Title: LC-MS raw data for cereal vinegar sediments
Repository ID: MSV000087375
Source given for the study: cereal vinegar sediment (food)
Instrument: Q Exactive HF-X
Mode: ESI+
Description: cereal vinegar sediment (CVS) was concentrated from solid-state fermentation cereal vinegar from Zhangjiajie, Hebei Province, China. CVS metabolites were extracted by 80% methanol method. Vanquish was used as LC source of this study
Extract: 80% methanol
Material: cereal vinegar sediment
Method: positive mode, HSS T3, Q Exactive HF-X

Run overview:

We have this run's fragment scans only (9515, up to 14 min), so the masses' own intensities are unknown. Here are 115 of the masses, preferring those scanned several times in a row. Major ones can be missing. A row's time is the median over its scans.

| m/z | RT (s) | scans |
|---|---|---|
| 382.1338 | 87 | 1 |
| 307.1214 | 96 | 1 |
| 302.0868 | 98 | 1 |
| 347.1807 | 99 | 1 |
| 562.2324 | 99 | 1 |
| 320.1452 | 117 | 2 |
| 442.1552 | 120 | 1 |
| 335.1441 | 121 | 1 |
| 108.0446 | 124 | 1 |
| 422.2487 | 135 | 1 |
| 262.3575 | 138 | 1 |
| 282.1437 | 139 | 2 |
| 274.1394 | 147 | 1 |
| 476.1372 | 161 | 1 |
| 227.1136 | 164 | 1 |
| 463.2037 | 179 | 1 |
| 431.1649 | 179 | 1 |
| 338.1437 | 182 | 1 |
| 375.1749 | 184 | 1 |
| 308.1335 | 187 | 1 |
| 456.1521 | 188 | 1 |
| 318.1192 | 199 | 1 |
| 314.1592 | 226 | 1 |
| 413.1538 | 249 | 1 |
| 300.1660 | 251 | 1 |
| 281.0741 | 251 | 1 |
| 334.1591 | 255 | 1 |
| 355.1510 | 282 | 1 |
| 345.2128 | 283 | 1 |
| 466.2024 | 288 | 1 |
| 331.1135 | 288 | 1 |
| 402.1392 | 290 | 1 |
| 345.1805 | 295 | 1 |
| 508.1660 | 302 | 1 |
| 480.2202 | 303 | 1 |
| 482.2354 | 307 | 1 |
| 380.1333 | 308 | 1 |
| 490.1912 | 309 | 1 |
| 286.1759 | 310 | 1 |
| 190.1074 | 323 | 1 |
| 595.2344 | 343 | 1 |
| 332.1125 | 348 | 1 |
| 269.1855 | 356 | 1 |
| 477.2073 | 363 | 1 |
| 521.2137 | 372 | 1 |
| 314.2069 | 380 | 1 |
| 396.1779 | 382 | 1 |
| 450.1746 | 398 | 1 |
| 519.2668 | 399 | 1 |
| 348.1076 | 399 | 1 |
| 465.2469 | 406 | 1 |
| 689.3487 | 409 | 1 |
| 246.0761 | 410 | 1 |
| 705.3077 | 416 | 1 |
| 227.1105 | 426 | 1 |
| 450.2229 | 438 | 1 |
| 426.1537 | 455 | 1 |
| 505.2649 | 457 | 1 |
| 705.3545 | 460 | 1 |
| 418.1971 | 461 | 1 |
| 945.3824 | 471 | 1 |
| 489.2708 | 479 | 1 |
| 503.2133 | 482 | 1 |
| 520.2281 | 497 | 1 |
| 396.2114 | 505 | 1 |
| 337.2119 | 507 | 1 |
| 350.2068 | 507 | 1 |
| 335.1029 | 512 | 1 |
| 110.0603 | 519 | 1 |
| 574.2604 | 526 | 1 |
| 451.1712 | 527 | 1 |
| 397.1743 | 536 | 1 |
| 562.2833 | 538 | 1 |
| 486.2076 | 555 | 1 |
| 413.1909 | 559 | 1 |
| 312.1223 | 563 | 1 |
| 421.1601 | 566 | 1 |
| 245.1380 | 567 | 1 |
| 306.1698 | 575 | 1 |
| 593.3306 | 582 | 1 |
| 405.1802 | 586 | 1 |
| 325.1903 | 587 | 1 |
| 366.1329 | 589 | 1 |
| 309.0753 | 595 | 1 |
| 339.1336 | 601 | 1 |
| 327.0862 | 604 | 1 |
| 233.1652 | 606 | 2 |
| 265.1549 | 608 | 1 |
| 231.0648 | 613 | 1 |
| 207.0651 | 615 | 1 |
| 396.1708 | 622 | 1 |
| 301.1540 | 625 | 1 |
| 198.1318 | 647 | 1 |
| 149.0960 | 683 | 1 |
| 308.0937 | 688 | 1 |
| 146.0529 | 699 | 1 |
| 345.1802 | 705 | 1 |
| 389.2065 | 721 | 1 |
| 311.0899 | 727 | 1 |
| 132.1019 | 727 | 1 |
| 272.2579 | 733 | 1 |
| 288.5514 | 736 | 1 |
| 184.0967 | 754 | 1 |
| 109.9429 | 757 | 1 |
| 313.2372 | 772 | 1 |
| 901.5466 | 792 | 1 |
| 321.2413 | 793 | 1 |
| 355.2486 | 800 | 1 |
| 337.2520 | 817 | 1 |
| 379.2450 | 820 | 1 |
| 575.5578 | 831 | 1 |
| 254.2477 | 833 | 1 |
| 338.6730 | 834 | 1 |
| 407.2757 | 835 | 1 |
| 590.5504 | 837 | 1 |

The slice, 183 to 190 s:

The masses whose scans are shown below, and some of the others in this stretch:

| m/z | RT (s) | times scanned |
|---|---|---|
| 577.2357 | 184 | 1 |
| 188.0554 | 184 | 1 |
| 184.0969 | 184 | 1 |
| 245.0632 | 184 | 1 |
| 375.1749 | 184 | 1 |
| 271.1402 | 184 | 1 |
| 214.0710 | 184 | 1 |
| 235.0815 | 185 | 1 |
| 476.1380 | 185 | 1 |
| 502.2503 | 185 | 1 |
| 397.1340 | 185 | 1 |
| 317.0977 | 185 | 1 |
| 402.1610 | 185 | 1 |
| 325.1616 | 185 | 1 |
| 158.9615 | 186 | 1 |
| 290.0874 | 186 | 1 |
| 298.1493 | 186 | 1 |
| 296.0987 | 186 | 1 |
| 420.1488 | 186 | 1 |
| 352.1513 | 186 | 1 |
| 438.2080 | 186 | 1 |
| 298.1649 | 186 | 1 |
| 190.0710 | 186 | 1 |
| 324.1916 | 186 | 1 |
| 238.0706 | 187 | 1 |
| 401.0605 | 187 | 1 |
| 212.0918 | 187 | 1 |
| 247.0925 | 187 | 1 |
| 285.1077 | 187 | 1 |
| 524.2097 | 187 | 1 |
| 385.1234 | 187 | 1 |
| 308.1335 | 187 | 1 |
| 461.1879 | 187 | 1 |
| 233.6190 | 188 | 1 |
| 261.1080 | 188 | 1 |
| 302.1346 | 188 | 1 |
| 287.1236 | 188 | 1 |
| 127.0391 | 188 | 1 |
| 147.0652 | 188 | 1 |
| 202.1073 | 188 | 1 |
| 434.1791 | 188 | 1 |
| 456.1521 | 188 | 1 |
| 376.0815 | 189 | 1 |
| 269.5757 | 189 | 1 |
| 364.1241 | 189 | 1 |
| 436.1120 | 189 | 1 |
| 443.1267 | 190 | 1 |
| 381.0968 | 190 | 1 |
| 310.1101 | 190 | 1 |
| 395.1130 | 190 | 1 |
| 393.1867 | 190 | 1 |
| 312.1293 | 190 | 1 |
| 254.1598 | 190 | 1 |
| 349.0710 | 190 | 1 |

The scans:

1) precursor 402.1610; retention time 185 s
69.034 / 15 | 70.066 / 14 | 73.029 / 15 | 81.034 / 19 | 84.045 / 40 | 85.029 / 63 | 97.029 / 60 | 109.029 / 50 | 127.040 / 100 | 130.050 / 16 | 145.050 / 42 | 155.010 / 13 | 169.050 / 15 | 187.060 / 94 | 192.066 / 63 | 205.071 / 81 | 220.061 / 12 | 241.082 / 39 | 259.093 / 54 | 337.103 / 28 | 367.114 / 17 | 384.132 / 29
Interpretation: The ion is C14H28NO12+. Estimated probability 0.91.
Peak formulas, by exact mass: 69.034: C4H5O+ | 73.029: C3H5O2+ | 81.034: C5H5O+ | 85.029: C4H5O2+ | 97.029: C5H5O2+ | 109.029: C6H5O2+ | 127.040: C6H7O3+ | 145.050: C6H9O4+ | 169.050: C8H9O4+ | 187.060: C8H11O5+ | 192.066: C10H10NO3+ | 205.071: C8H13O6+ | 220.061: C11H10NO4+ | 337.103: C12H19NO10+•

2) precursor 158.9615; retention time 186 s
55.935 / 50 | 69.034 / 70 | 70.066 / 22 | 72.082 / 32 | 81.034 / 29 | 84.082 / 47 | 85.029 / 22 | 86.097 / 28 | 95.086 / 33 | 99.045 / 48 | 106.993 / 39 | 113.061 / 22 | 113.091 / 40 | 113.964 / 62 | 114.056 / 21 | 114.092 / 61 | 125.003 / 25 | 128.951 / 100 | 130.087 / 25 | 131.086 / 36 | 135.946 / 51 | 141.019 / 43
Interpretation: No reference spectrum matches. No confident formula. Mass differences fit CH2O to 128.951.

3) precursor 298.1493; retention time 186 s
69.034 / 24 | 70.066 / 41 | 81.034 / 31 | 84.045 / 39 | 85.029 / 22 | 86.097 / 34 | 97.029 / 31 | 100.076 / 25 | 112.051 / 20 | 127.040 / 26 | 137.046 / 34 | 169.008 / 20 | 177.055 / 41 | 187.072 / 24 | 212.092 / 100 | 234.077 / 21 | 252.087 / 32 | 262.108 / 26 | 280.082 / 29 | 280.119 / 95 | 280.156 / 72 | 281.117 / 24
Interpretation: The ion is C11H24NO8+. This ion alone may not settle the call.

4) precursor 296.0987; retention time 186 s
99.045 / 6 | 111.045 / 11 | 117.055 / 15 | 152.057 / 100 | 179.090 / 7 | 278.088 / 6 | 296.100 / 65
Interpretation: Ion C11H14N5O5+, likely [M+H]+ of C11H13N5O5; structure open. Estimated probability 0.90.
Peak formulas, by exact mass: 99.045: C5H7O2+ | 111.045: C6H7O2+ | 117.055: C5H9O3+ | 152.057: C5H6N5O+ | 296.100: C11H14N5O5+ precursor

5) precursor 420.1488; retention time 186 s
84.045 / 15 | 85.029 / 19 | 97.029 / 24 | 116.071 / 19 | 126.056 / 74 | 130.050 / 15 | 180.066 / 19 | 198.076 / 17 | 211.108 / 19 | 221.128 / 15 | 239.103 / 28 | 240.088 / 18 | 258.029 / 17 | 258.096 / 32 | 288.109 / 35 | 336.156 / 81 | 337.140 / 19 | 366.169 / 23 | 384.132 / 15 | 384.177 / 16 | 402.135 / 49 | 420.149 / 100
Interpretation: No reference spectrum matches. No confident formula. Mass differences fit C5H8O4 to 288.109, C6H12O6 to 240.088. By mass alone: 130.050 C5H8NO3+, 126.056 C6H8NO2+, 116.071 C5H10NO2+, 97.029 C5H5O2+, 85.029 C4H5O2+, 84.045 C4H6NO+. Possible markers: 84.045 (glutamate or glutamine fragment).

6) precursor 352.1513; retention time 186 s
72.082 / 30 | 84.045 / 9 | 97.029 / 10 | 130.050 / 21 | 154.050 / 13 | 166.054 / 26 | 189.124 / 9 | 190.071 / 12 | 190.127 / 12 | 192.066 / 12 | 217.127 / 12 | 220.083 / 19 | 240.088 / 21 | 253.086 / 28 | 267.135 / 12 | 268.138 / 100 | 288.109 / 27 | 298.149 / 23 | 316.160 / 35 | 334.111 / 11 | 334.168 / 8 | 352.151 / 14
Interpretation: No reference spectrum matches. No confident formula. By mass alone: 154.050 C7H8NO3+, 130.050 C5H8NO3+, 97.029 C5H5O2+, 84.045 C4H6NO+, 72.082 C4H10N+.

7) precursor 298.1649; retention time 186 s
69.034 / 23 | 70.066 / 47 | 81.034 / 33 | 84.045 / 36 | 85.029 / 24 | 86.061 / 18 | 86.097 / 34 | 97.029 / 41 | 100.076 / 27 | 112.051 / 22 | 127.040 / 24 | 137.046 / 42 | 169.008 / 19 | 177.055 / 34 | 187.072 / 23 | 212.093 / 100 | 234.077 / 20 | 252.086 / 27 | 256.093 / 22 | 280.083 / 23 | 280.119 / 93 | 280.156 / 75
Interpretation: The ion is C15H24NO5+. Estimated probability 0.92.
Peak formulas, by exact mass: 69.034: C4H5O+ | 70.066: C4H8N+ | 81.034: C5H5O+ | 84.045: C4H6NO+ | 85.029: C4H5O2+ | 86.061: C4H8NO+ | 86.097: C5H12N+ | 97.029: C5H5O2+ | 100.076: C5H10NO+ | 127.040: C6H7O3+ | 212.093: C10H14NO4+ | 280.156: C15H22NO4+

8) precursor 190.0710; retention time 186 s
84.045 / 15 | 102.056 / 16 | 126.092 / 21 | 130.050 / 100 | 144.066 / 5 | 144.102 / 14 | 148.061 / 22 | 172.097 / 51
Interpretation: [M+H]+ of N-acetyl-dl-glutamic acid (C7H11NO5); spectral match. CC(=O)NC(CCC(=O)O)C(=O)O Regioisomers cannot be ruled out by MS2. Belongs to Organic acids and derivatives > Carboxylic acids and derivatives.
Peak formulas, by exact mass: 84.045: C4H6NO+ | 102.056: C4H8NO2+ | 130.050: C5H8NO3+ | 144.066: C6H10NO3+ | 148.061: C5H10NO4+

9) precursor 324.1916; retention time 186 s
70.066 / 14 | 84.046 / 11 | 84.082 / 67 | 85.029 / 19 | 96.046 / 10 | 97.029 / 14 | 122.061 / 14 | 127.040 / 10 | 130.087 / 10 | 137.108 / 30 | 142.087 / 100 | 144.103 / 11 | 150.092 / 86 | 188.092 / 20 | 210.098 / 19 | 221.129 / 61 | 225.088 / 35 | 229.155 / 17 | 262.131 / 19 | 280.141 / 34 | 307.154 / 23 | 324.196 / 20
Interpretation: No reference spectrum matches. Formula candidates: C16H26N3O4+ 0.54. The first would be C16H25N3O4 as [M+H]+. If C16H26N3O4+: peaks explained: 229.155 C11H21N2O3+, 225.088 C10H13N2O4+, 221.129 C12H17N2O2+, 188.092 C8H14NO4+, 150.092 C9H12NO+, 144.103 C7H14NO2+, 142.087 C7H12NO2+, 137.108 C8H13N2+, 130.087 C6H12NO2+, 127.040 C6H7O3+, 122.061 C7H8NO+, 97.029 C5H5O2+, 96.046 C5H6NO+, 85.029 C4H5O2+, 84.082 C5H10N+, 84.046 C4H6NO+, 70.066 C4H8N+.

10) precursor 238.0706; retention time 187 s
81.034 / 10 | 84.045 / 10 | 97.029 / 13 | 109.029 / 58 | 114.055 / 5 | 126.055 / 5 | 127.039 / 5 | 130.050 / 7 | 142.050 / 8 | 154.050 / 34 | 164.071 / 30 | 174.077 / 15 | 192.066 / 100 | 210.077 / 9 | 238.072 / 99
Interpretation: The ion is C11H12NO5+. Estimated probability 1.00.
Peak formulas, by exact mass: 81.034: C5H5O+ | 84.045: C4H6NO+ | 97.029: C5H5O2+ | 109.029: C6H5O2+ | 114.055: C5H8NO2+ | 126.055: C6H8NO2+ | 127.039: C6H7O3+ | 130.050: C5H8NO3+ | 142.050: C6H8NO3+ | 154.050: C7H8NO3+ | 164.071: C9H10NO2+ | 192.066: C10H10NO3+ | 210.077: C10H12NO4+ | 238.072: C11H12NO5+ precursor

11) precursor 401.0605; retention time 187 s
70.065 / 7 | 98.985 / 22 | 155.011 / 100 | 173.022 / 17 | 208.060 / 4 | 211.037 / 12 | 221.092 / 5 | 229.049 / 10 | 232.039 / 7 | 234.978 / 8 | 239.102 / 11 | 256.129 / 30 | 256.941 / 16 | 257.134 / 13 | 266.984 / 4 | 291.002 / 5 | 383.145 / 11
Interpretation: [M+H]+ of C9H22O13P2; a weak lead is bis(glycerophospho)glycerol, O=P(O)(OCC(O)CO)OCC(O)COP(=O)(O)OCC(O)CO or something close to it. Estimated probability 0.51.
Peak formulas, by exact mass: 98.985: H4O4P+ | 155.011: C3H8O5P+ | 173.022: C3H10O6P+ | 211.037: C6H12O6P+ | 229.049: C6H14O7P+ | 234.978: C3H9O8P2+

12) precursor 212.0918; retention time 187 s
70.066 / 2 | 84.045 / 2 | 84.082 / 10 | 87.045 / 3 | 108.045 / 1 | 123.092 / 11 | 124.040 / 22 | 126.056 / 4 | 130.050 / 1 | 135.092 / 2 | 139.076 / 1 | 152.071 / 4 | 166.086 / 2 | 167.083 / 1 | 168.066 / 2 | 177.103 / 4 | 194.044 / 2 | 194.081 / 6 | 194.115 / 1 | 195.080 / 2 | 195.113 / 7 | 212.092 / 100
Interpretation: Ion C10H14NO4+, likely [M+H]+ of C10H13NO4; structure open. Estimated probability 0.92.
Peak formulas, by exact mass: 70.066: C4H8N+ | 84.045: C4H6NO+ | 84.082: C5H10N+ | 87.045: C4H7O2+ | 108.045: C6H6NO+ | 124.040: C6H6NO2+ | 126.056: C6H8NO2+ | 130.050: C5H8NO3+ | 139.076: C8H11O2+ | 152.071: C8H10NO2+ | 166.086: C9H12NO2+ | 168.066: C8H10NO3+ | 212.092: C10H14NO4+ precursor

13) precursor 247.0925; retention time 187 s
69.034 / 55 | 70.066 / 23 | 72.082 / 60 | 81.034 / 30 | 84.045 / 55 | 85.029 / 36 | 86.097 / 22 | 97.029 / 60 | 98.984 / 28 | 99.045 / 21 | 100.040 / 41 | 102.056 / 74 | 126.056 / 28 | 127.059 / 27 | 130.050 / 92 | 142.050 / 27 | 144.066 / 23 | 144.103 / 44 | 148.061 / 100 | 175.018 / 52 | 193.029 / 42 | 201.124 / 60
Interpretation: Ion C9H15N2O6+, likely [M+H]+ of C9H14N2O6; structure open. Estimated probability 0.96. Class: Carboxylic acids and derivatives.
Peak formulas, by exact mass: 69.034: C4H5O+ | 70.066: C4H8N+ | 72.082: C4H10N+ | 81.034: C5H5O+ | 84.045: C4H6NO+ | 85.029: C4H5O2+ | 86.097: C5H12N+ | 97.029: C5H5O2+ | 99.045: C5H7O2+ | 100.040: C4H6NO2+ | 102.056: C4H8NO2+ | 126.056: C6H8NO2+ | 130.050: C5H8NO3+ | 142.050: C6H8NO3+ | 144.066: C6H10NO3+ | 144.103: C7H14NO2+ | 148.061: C5H10NO4+

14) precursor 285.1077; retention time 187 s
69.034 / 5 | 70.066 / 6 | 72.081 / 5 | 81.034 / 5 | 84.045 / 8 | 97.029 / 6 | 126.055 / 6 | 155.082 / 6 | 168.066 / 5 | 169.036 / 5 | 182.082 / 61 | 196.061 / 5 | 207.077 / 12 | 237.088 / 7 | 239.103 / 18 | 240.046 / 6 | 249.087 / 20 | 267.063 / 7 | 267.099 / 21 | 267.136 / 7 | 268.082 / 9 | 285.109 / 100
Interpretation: Ion C12H17N2O6+, likely [M+H]+ of C12H16N2O6; structure open. Estimated probability 0.72. Class: Carboxylic acids and derivatives.
Peak formulas, by exact mass: 69.034: C4H5O+ | 70.066: C4H8N+ | 72.081: C4H10N+ | 81.034: C5H5O+ | 84.045: C4H6NO+ | 97.029: C5H5O2+ | 126.055: C6H8NO2+ | 155.082: C7H11N2O2+ | 168.066: C8H10NO3+ | 182.082: C9H12NO3+ | 196.061: C9H10NO4+ | 207.077: C10H11N2O3+ | 237.088: C11H13N2O4+ | 239.103: C11H15N2O4+ | 249.087: C12H13N2O4+ | 267.099: C12H15N2O5+ | 268.082: C12H14NO6+ | 285.109: C12H17N2O6+ precursor

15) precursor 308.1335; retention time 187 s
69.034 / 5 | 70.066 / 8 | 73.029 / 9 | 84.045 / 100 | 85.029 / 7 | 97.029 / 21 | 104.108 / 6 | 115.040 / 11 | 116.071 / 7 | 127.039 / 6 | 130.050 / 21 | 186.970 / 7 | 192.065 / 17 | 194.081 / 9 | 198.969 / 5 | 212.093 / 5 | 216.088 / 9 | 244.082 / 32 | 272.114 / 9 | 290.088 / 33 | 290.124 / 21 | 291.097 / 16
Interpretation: The ion is C12H22NO8+. Estimated probability 0.98.
Peak formulas, by exact mass: 69.034: C4H5O+ | 70.066: C4H8N+ | 73.029: C3H5O2+ | 84.045: C4H6NO+ | 85.029: C4H5O2+ | 97.029: C5H5O2+ | 104.108: C5H14NO+ | 115.040: C5H7O3+ | 116.071: C5H10NO2+ | 127.039: C6H7O3+ | 130.050: C5H8NO3+ | 192.065: C10H10NO3+ | 194.081: C10H12NO3+ | 212.093: C10H14NO4+ | 216.088: C9H14NO5+ | 244.082: C10H14NO6+ | 272.114: C12H18NO6+ | 290.124: C12H20NO7+

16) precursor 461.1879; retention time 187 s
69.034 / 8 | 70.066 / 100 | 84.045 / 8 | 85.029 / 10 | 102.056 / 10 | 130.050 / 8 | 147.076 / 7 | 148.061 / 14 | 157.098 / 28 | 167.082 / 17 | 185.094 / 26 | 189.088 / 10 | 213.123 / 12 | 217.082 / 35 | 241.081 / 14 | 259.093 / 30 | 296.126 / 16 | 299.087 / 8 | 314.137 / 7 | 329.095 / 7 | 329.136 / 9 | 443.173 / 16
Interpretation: Ion C18H29N4O10+, likely [M+H]+ of C18H28N4O10; structure open. Estimated probability 0.99.
Peak formulas, by exact mass: 69.034: C4H5O+ | 70.066: C4H8N+ | 84.045: C4H6NO+ | 85.029: C4H5O2+ | 102.056: C4H8NO2+ | 130.050: C5H8NO3+ | 147.076: C5H11N2O3+ | 148.061: C5H10NO4+ | 157.098: C7H13N2O2+ | 167.082: C8H11N2O2+ | 185.094: C8H13N2O3+ | 189.088: C7H13N2O4+ | 217.082: C8H13N2O5+ | 296.126: C13H18N3O5+ | 329.095: C8H17N4O10+ | 329.136: C14H21N2O7+

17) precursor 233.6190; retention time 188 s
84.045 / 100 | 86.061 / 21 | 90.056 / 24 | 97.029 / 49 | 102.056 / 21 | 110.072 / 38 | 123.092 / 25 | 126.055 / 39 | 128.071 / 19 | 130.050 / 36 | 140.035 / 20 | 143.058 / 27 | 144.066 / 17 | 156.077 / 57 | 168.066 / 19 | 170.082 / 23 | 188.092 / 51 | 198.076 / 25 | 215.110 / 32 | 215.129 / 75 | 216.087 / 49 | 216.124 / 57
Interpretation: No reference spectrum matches. No confident formula.

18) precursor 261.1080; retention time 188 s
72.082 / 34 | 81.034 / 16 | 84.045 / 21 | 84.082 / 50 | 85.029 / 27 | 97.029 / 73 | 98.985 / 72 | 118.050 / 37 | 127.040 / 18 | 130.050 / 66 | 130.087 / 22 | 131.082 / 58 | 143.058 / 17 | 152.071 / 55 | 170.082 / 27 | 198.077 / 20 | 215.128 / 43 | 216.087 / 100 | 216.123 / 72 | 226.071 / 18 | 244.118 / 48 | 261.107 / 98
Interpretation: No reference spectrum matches. No confident formula. Mass differences fit H2O + NH3 to 226.071, CH3NO to 216.087. By mass alone: 170.082 C8H12NO3+, 152.071 C8H10NO2+, 131.082 C5H11N2O2+, 130.087 C6H12NO2+, 130.050 C5H8NO3+, 127.040 C6H7O3+, 118.050 C4H8NO3+, 97.029 C5H5O2+, 85.029 C4H5O2+, 84.082 C5H10N+, 84.045 C4H6NO+, 81.034 C5H5O+, 72.082 C4H10N+. Possible markers: 84.082 (lysine or pipecolate immonium), 84.045 (glutamate or glutamine fragment).

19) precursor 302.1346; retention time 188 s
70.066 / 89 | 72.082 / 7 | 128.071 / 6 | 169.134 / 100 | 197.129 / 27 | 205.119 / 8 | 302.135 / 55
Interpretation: Best ion formula, uncertain: C12H20N3O6+. Estimated probability 0.56.
Peak formulas, by exact mass: 70.066: C4H8N+ | 72.082: C4H10N+ | 128.071: C6H10NO2+ | 169.134: C9H17N2O+ | 197.129: C10H17N2O2+ | 205.119: C8H17N2O4+ | 302.135: C12H20N3O6+ precursor

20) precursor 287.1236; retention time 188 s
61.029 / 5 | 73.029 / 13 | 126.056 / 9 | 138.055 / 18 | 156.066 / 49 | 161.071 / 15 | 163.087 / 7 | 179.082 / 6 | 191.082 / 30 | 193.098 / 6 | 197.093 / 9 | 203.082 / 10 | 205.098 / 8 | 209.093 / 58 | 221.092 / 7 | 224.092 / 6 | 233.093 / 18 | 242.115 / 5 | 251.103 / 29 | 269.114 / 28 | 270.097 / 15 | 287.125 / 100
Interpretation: Ion C12H19N2O6+, likely [M+H]+ of C12H18N2O6; structure open. Estimated probability 0.89. Class: Diazines.
Peak formulas, by exact mass: 61.029: C2H5O2+ | 73.029: C3H5O2+ | 126.056: C6H8NO2+ | 138.055: C7H8NO2+ | 156.066: C7H10NO3+ | 161.071: C9H9N2O+ | 163.087: C9H11N2O+ | 179.082: C9H11N2O2+ | 191.082: C10H11N2O2+ | 193.098: C10H13N2O2+ | 197.093: C9H13N2O3+ | 203.082: C11H11N2O2+ | 205.098: C11H13N2O2+ | 209.093: C10H13N2O3+ | 221.092: C11H13N2O3+ | 224.092: C11H14NO4+ | 233.093: C12H13N2O3+ | 251.103: C12H15N2O4+ | 269.114: C12H17N2O5+ | 287.125: C12H19N2O6+ precursor

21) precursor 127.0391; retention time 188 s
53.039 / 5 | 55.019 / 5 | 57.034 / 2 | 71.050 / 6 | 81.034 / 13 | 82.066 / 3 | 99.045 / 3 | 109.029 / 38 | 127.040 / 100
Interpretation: The ion is C6H7O3+. Estimated probability 1.00.
Peak formulas, by exact mass: 53.039: C4H5+ | 55.019: C3H3O+ | 57.034: C3H5O+ | 71.050: C4H7O+ | 81.034: C5H5O+ | 99.045: C5H7O2+ | 109.029: C6H5O2+ | 127.040: C6H7O3+ precursor

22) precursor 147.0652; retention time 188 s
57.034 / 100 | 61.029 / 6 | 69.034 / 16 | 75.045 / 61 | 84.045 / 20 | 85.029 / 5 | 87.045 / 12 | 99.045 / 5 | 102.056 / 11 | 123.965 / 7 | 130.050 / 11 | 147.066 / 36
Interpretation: The ion is C6H11O4+. Estimated probability 1.00.
Peak formulas, by exact mass: 57.034: C3H5O+ | 61.029: C2H5O2+ | 69.034: C4H5O+ | 75.045: C3H7O2+ | 85.029: C4H5O2+ | 87.045: C4H7O2+ | 99.045: C5H7O2+ | 147.066: C6H11O4+ precursor

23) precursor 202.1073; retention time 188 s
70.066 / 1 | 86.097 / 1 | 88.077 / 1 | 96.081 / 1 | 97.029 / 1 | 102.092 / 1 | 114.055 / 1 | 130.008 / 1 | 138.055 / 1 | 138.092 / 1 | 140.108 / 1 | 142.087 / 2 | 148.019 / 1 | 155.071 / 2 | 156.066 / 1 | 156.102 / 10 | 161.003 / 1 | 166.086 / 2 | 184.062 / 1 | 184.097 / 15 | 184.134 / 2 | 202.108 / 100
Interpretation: The ion is C9H16NO4+. Estimated probability 1.00.
Peak formulas, by exact mass: 70.066: C4H8N+ | 86.097: C5H12N+ | 88.077: C4H10NO+ | 96.081: C6H10N+ | 97.029: C5H5O2+ | 102.092: C5H12NO+ | 114.055: C5H8NO2+ | 138.055: C7H8NO2+ | 138.092: C8H12NO+ | 140.108: C8H14NO+ | 142.087: C7H12NO2+ | 155.071: C8H11O3+ | 156.066: C7H10NO3+ | 156.102: C8H14NO2+ | 166.086: C9H12NO2+ | 184.097: C9H14NO3+ | 202.108: C9H16NO4+ precursor

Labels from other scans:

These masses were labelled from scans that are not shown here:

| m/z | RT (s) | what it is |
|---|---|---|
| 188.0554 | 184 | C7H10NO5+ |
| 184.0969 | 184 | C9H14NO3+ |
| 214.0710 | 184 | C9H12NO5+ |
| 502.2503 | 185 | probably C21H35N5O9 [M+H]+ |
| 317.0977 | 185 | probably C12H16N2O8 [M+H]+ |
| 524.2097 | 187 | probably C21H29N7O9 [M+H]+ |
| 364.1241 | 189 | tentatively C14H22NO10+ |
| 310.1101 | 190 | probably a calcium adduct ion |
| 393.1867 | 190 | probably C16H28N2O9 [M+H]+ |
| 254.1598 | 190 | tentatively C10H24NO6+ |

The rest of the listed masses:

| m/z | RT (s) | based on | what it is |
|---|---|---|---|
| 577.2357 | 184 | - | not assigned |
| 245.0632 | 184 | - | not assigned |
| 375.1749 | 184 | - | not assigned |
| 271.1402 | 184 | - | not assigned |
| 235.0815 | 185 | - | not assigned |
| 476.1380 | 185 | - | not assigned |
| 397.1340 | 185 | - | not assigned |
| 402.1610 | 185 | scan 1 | C14H28NO12+ |
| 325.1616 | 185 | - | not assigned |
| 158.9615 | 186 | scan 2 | not assigned |
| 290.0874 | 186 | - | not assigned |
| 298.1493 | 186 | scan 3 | probably C11H24NO8+ |
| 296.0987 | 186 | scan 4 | probably C11H13N5O5 [M+H]+ |
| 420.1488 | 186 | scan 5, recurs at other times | not assigned (perhaps background, or a peak's tail) |
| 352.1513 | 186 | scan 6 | not assigned |
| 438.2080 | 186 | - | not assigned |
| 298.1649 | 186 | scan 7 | C15H24NO5+ |
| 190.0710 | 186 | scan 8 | putatively N-acetyl-dl-glutamic acid, C7H11NO5 [M+H]+ |
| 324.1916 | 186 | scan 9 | not assigned |
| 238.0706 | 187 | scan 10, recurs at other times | C11H12NO5+ (perhaps background, or a peak's tail) |
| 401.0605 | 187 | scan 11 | tentatively bis(glycerophospho)glycerol or an isomer, C9H22O13P2 [M+H]+ |
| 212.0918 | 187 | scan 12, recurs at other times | probably C10H13NO4 [M+H]+ (perhaps background, or a peak's tail) |
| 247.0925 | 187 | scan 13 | probably C9H14N2O6 [M+H]+ |
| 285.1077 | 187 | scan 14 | probably C12H16N2O6 [M+H]+ |
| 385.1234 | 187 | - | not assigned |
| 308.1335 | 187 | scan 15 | C12H22NO8+ |
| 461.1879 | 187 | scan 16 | probably C18H28N4O10 [M+H]+ |
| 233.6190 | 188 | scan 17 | not assigned |
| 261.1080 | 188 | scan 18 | not assigned |
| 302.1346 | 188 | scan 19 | tentatively C12H20N3O6+ |
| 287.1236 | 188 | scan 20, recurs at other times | probably C12H18N2O6 [M+H]+ (perhaps background, or a peak's tail) |
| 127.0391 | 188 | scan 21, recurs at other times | C6H7O3+ (perhaps background, or a peak's tail) |
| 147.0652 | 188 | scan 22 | C6H11O4+ |
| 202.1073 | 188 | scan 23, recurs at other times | C9H16NO4+ (perhaps background, or a peak's tail) |
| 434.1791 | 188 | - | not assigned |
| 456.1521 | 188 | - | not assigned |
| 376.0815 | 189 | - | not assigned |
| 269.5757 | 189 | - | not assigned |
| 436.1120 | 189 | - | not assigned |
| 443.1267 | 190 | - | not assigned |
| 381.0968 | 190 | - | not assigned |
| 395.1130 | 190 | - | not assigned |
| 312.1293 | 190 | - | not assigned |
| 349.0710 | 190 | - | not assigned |